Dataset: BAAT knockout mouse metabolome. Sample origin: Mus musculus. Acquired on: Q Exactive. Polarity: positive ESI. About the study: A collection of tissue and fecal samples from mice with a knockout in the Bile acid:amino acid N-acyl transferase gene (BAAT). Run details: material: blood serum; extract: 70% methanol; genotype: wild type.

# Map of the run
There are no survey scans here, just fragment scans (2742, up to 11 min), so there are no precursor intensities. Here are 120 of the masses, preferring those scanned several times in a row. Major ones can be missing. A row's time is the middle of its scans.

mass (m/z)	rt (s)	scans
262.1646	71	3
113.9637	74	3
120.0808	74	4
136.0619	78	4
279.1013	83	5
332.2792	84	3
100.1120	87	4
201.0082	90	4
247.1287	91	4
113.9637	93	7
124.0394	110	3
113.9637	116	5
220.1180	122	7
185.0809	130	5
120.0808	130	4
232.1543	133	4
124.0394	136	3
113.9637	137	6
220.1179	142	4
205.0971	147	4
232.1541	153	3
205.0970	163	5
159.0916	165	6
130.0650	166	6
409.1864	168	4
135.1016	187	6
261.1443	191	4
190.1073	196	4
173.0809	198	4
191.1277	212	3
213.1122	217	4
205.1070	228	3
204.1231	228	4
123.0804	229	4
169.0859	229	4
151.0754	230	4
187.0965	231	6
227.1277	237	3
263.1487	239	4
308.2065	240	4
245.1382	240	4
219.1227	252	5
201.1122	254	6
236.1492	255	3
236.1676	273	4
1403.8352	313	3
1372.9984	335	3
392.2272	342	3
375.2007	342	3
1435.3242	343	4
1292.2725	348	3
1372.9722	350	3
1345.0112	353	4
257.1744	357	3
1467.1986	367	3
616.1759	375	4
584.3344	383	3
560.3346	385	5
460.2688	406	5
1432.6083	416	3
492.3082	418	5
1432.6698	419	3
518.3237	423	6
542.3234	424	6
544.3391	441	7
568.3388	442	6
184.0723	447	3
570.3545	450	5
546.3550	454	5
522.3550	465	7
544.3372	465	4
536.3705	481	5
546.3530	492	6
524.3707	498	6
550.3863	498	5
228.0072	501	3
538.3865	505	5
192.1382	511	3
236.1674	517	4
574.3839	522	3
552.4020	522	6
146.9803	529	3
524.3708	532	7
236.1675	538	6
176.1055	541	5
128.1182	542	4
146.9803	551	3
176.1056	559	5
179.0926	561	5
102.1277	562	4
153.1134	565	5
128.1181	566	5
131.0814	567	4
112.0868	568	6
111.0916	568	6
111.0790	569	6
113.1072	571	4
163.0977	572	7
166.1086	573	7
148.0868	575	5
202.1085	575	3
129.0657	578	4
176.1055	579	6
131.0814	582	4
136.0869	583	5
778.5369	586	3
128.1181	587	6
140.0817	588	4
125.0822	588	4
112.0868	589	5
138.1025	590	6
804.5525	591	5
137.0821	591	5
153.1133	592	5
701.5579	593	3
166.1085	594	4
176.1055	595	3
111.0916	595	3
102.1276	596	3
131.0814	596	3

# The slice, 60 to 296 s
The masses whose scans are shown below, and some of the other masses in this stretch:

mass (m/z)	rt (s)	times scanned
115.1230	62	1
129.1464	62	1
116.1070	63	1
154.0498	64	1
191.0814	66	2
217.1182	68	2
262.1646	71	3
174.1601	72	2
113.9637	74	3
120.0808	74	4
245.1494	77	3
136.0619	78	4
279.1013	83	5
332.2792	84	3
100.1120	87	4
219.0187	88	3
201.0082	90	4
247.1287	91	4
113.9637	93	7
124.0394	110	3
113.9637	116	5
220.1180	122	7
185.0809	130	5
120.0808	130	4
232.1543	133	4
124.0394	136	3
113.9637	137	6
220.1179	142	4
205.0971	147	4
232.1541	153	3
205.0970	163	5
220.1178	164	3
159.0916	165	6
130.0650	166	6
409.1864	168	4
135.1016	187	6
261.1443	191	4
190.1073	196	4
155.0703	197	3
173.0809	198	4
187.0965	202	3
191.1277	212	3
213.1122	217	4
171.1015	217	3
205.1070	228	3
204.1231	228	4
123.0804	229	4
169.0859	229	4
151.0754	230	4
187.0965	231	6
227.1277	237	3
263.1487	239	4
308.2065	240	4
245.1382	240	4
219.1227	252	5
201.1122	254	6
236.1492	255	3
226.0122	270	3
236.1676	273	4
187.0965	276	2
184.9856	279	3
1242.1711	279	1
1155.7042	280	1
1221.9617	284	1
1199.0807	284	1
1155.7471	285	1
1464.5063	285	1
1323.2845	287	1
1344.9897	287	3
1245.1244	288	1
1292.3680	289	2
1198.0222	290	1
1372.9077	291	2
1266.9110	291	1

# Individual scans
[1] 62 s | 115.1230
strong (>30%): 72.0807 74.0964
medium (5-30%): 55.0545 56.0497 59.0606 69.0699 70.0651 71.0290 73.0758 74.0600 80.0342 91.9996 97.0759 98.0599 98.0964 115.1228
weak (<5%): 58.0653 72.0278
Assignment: Composition C6H15N2+; not identified further.

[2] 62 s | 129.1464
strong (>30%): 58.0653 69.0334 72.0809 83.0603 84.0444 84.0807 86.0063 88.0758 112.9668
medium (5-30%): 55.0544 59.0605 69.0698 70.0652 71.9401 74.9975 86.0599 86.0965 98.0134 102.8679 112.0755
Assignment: No confident formula. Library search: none.

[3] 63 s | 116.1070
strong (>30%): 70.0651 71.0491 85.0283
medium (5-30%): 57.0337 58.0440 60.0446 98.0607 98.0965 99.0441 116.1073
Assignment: Composition C6H14NO+; not identified further.

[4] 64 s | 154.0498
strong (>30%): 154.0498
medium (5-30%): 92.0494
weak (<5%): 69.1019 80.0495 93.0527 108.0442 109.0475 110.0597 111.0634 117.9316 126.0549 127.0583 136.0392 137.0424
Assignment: C7H8NO3+; most likely C7H7NO3 as [M+H]+. No structure assigned.
Possible structures for C7H7NO3 [M+H]+ (probability): 0.41 5-Aminosalicylic acid, Nc1ccc(O)c(C(=O)O)c1 | 0.05 5-methyl-4-oxo-1H-pyridine-3-carboxylic acid, Cc1c[nH]cc(C(=O)O)c1=O | 0.03 6-hydroxy-5-iminocyclohexa-1,3-diene-1-carboxylic acid, N=C1C=CC=C(C(=O)O)C1O | 0.51 not listed

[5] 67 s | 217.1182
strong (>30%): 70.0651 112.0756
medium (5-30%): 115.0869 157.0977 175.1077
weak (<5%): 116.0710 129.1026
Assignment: 2,5-Bis(acetylamino)pentanoic acid, C9H16N2O4, [M+H]+, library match (level 2). SMILES CC(=O)NCCCC(NC(C)=O)C(=O)O Isomers are not excluded. Compound class: Organic acids and derivatives / Carboxylic acids and derivatives.

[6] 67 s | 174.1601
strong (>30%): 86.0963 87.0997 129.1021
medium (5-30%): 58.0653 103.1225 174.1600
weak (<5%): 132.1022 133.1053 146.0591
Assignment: Composition C8H20N3O+; not identified further.

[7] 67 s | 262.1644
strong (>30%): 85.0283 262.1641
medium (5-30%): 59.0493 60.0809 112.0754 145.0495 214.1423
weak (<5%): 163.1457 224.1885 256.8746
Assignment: [M+H]+ of CAR 5:0;O, C12H23NO5 (rule-based lipid annotation). Only the carbons, unsaturation and extra oxygens of the chain are known.

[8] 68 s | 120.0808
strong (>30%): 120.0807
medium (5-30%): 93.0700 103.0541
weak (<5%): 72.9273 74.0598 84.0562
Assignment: Composition C8H10N+; not identified further.

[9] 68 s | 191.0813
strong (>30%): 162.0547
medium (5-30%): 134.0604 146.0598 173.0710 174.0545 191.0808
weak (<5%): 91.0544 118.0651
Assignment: Composition C10H11N2O2+; not identified further.

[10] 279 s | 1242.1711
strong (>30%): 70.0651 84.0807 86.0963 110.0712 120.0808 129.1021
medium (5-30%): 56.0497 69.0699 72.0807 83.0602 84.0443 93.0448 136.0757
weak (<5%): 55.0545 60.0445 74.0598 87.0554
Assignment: Fragments with one fitting formula: 129.1021 C6H13N2O+, 110.0712 C5H8N3+, 86.0963 C5H12N+, 84.0807 C5H10N+, 70.0651 C4H8N+. Commonly read as 110.0712 (histidine immonium), 86.0963 (leucine or isoleucine immonium), 84.0807 (lysine or pipecolate immonium), though other structures fit. No confident formula. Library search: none.

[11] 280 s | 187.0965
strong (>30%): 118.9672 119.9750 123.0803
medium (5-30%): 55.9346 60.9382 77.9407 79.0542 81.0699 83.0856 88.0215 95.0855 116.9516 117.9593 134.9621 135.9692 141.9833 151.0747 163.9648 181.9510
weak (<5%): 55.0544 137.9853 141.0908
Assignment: Precursor loses CH2O2 + H2O to 123.0803. Composition C9H15O4+; not identified further. A better scan would help confirm this. Some main peaks are unassigned, so the spectrum may be mixed.

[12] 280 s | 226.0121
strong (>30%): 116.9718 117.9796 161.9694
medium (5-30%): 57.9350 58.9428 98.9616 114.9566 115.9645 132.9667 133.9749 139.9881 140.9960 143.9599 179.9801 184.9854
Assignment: Reads as inorganic or metal-containing ion.

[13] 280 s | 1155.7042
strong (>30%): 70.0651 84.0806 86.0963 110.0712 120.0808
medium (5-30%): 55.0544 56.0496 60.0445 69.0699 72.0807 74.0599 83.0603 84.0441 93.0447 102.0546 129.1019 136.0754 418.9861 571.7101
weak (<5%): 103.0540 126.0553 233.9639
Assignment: Fragments with one fitting formula: 129.1019 C6H13N2O+, 110.0712 C5H8N3+, 86.0963 C5H12N+, 84.0806 C5H10N+, 70.0651 C4H8N+. Commonly read as 110.0712 (histidine immonium), 86.0963 (leucine or isoleucine immonium), 84.0806 (lysine or pipecolate immonium), though other structures fit. No confident formula. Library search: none.

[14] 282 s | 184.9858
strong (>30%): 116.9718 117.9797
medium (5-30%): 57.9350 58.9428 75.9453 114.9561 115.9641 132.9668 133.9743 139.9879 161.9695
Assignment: Reads as inorganic or metal-containing ion.

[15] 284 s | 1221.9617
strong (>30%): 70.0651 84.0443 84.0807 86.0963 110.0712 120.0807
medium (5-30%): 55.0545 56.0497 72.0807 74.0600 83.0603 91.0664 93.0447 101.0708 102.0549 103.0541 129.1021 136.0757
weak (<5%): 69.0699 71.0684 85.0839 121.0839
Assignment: Fragments with one fitting formula: 110.0712 C5H8N3+, 86.0963 C5H12N+, 84.0807 C5H10N+, 84.0443 C4H6NO+, 70.0651 C4H8N+. Commonly read as 110.0712 (histidine immonium), 86.0963 (leucine or isoleucine immonium), 84.0807 (lysine or pipecolate immonium), though other structures fit. No confident formula. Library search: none.

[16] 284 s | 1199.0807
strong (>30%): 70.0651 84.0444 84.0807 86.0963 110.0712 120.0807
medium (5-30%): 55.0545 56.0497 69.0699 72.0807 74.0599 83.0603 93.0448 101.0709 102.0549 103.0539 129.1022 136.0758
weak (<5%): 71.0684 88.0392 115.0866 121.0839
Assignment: Fragments with one fitting formula: 110.0712 C5H8N3+, 86.0963 C5H12N+, 84.0807 C5H10N+, 84.0444 C4H6NO+, 70.0651 C4H8N+. Commonly read as 110.0712 (histidine immonium), 86.0963 (leucine or isoleucine immonium), 84.0807 (lysine or pipecolate immonium), though other structures fit. No confident formula. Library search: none.

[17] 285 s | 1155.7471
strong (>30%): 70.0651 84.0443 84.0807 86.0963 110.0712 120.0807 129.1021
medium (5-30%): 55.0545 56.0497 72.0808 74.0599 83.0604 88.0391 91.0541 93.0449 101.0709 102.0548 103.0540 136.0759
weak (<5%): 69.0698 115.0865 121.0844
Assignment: Fragments with one fitting formula: 129.1021 C6H13N2O+, 110.0712 C5H8N3+, 86.0963 C5H12N+, 84.0807 C5H10N+, 70.0651 C4H8N+. Commonly read as 110.0712 (histidine immonium), 86.0963 (leucine or isoleucine immonium), 84.0807 (lysine or pipecolate immonium), though other structures fit. No confident formula. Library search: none.

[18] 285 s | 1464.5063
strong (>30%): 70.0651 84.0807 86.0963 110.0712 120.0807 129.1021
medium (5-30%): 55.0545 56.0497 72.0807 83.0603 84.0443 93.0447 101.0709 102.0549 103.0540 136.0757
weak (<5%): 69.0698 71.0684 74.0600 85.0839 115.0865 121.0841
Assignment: Fragments with one fitting formula: 129.1021 C6H13N2O+, 110.0712 C5H8N3+, 86.0963 C5H12N+, 84.0807 C5H10N+, 70.0651 C4H8N+. Commonly read as 110.0712 (histidine immonium), 86.0963 (leucine or isoleucine immonium), 84.0807 (lysine or pipecolate immonium), though other structures fit. No confident formula. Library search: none.

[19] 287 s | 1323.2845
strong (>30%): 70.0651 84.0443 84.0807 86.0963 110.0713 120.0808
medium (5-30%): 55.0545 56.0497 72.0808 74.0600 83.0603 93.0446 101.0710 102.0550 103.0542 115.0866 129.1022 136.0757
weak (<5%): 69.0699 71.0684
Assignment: Fragments with one fitting formula: 110.0713 C5H8N3+, 86.0963 C5H12N+, 84.0807 C5H10N+, 84.0443 C4H6NO+, 70.0651 C4H8N+. Commonly read as 110.0713 (histidine immonium), 86.0963 (leucine or isoleucine immonium), 84.0807 (lysine or pipecolate immonium), though other structures fit. No confident formula. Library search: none.

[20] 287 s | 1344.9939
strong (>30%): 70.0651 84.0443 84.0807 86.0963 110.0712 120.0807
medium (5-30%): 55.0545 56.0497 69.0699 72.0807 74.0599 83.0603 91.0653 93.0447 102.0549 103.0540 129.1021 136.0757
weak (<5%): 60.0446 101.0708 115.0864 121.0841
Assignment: Fragments with one fitting formula: 110.0712 C5H8N3+, 86.0963 C5H12N+, 84.0807 C5H10N+, 84.0443 C4H6NO+, 70.0651 C4H8N+. Commonly read as 110.0712 (histidine immonium), 86.0963 (leucine or isoleucine immonium), 84.0807 (lysine or pipecolate immonium), though other structures fit. No confident formula. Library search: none.

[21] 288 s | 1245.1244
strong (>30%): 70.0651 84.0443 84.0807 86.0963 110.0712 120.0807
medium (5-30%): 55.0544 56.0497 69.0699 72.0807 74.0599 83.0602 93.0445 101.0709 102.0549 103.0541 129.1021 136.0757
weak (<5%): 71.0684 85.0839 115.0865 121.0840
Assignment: Fragments with one fitting formula: 110.0712 C5H8N3+, 86.0963 C5H12N+, 84.0807 C5H10N+, 84.0443 C4H6NO+, 70.0651 C4H8N+. Commonly read as 110.0712 (histidine immonium), 86.0963 (leucine or isoleucine immonium), 84.0807 (lysine or pipecolate immonium), though other structures fit. No confident formula. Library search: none.

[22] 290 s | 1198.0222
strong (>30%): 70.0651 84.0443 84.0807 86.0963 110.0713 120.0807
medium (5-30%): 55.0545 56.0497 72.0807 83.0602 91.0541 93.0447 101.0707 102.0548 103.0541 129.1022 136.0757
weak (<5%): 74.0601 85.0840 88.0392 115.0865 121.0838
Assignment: Fragments with one fitting formula: 110.0713 C5H8N3+, 86.0963 C5H12N+, 84.0807 C5H10N+, 84.0443 C4H6NO+, 70.0651 C4H8N+. Commonly read as 110.0713 (histidine immonium), 86.0963 (leucine or isoleucine immonium), 84.0807 (lysine or pipecolate immonium), though other structures fit. No confident formula. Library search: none.

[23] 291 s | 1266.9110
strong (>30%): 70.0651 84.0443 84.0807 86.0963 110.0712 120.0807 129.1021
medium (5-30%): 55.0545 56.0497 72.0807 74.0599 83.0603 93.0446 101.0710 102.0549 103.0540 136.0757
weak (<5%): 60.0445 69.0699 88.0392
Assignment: Fragments with one fitting formula: 110.0712 C5H8N3+, 86.0963 C5H12N+, 84.0807 C5H10N+, 84.0443 C4H6NO+, 70.0651 C4H8N+. Commonly read as 110.0712 (histidine immonium), 86.0963 (leucine or isoleucine immonium), 84.0807 (lysine or pipecolate immonium), though other structures fit. No confident formula. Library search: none.

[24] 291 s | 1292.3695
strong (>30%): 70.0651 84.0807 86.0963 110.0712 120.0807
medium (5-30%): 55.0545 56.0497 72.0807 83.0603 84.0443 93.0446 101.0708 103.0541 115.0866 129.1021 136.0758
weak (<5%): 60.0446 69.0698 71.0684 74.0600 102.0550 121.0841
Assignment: Fragments with one fitting formula: 110.0712 C5H8N3+, 86.0963 C5H12N+, 84.0807 C5H10N+, 84.0443 C4H6NO+, 70.0651 C4H8N+. Commonly read as 110.0712 (histidine immonium), 86.0963 (leucine or isoleucine immonium), 84.0807 (lysine or pipecolate immonium), though other structures fit. No confident formula. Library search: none.

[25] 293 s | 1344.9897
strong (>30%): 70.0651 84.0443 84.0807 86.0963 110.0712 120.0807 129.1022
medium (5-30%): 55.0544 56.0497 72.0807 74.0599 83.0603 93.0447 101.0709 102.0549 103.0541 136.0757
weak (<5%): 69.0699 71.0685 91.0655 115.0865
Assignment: Fragments with one fitting formula: 129.1022 C6H13N2O+, 110.0712 C5H8N3+, 86.0963 C5H12N+, 84.0807 C5H10N+, 70.0651 C4H8N+. Commonly read as 110.0712 (histidine immonium), 86.0963 (leucine or isoleucine immonium), 84.0807 (lysine or pipecolate immonium), though other structures fit. No confident formula. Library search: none.

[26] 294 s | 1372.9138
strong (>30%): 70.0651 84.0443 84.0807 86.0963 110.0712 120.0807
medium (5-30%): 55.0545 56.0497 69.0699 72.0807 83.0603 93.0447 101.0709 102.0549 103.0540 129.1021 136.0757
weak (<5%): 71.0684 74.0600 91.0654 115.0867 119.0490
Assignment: Fragments with one fitting formula: 110.0712 C5H8N3+, 86.0963 C5H12N+, 84.0807 C5H10N+, 84.0443 C4H6NO+, 70.0651 C4H8N+. Commonly read as 110.0712 (histidine immonium), 86.0963 (leucine or isoleucine immonium), 84.0807 (lysine or pipecolate immonium), though other structures fit. No confident formula. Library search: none.

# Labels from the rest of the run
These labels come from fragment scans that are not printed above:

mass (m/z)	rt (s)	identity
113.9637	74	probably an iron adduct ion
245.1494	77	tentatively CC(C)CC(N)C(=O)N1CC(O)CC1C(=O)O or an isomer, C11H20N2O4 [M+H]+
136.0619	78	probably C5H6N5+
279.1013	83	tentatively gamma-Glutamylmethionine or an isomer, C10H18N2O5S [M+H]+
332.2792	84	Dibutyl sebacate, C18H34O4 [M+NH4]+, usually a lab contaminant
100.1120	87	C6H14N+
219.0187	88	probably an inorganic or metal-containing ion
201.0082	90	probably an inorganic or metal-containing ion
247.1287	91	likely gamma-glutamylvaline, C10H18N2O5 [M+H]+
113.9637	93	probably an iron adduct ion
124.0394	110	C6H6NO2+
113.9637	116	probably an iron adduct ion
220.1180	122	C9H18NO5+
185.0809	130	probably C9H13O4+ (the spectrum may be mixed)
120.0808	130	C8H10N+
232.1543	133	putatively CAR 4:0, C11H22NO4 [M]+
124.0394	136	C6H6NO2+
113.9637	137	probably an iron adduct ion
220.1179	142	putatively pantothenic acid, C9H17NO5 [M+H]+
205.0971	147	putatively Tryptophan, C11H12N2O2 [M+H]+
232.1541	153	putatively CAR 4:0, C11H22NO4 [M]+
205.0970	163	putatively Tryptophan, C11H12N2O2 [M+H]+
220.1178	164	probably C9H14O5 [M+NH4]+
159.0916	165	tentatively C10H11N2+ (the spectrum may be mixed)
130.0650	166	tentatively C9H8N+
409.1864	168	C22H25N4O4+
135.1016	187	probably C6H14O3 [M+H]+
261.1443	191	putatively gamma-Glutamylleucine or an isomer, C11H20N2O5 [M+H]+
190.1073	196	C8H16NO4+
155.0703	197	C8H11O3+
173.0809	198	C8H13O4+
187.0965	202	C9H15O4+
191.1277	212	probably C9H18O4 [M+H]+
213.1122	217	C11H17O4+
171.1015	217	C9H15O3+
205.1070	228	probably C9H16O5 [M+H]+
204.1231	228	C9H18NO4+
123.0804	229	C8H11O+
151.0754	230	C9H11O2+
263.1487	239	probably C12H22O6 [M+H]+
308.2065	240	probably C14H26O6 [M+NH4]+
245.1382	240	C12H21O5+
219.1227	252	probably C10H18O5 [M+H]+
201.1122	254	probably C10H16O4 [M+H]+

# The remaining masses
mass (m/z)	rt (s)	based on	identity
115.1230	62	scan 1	C6H15N2+
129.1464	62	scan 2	unknown
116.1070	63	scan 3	C6H14NO+
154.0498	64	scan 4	probably C7H7NO3 [M+H]+
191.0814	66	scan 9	C10H11N2O2+
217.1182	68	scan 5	putatively 2,5-Bis(acetylamino)pentanoic acid, C9H16N2O4 [M+H]+
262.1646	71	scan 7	CAR 5:0;O, C12H23NO5 [M+H]+
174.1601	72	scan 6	C8H20N3O+
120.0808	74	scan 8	C8H10N+
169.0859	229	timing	probably [M+H-2H2O]+ of the molecule that gives 205.1070 (C9H16O5)
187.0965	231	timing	probably [M+H-H2O]+ of the molecule that gives 205.1070 (C9H16O5)
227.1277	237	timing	probably [M+H-2H2O]+ of the molecule that gives 263.1487 (C12H22O6)
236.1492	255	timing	probably [M+NH4]+ of the molecule that gives 219.1227 (C10H18O5)
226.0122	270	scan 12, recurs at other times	probably an inorganic or metal-containing ion (perhaps background, or a peak's tail)
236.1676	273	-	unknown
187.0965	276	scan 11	probably C9H15O4+ (the spectrum may be mixed)
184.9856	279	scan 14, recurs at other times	probably an inorganic or metal-containing ion (perhaps background, or a peak's tail)
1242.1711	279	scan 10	unknown
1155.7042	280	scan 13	unknown
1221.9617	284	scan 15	unknown
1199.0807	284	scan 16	unknown
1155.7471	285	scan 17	unknown
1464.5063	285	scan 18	unknown
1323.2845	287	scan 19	unknown
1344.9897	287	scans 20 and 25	unknown
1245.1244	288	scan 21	unknown
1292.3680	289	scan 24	unknown
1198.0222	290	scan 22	unknown
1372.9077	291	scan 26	unknown
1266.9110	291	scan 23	unknown

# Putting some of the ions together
- At 228 s, 3 masses probably come from one molecule, C9H16O5: 205.1070 [M+H]+, 187.0965 [M+H-H2O]+ and 169.0859 [M+H-2H2O]+.
- At 239 s, 2 masses probably come from one molecule, C12H22O6: 263.1487 [M+H]+ and 227.1277 [M+H-2H2O]+.
- At 252 s, 2 masses probably come from one molecule, C10H18O5: 219.1227 [M+H]+ and 236.1492 [M+NH4]+.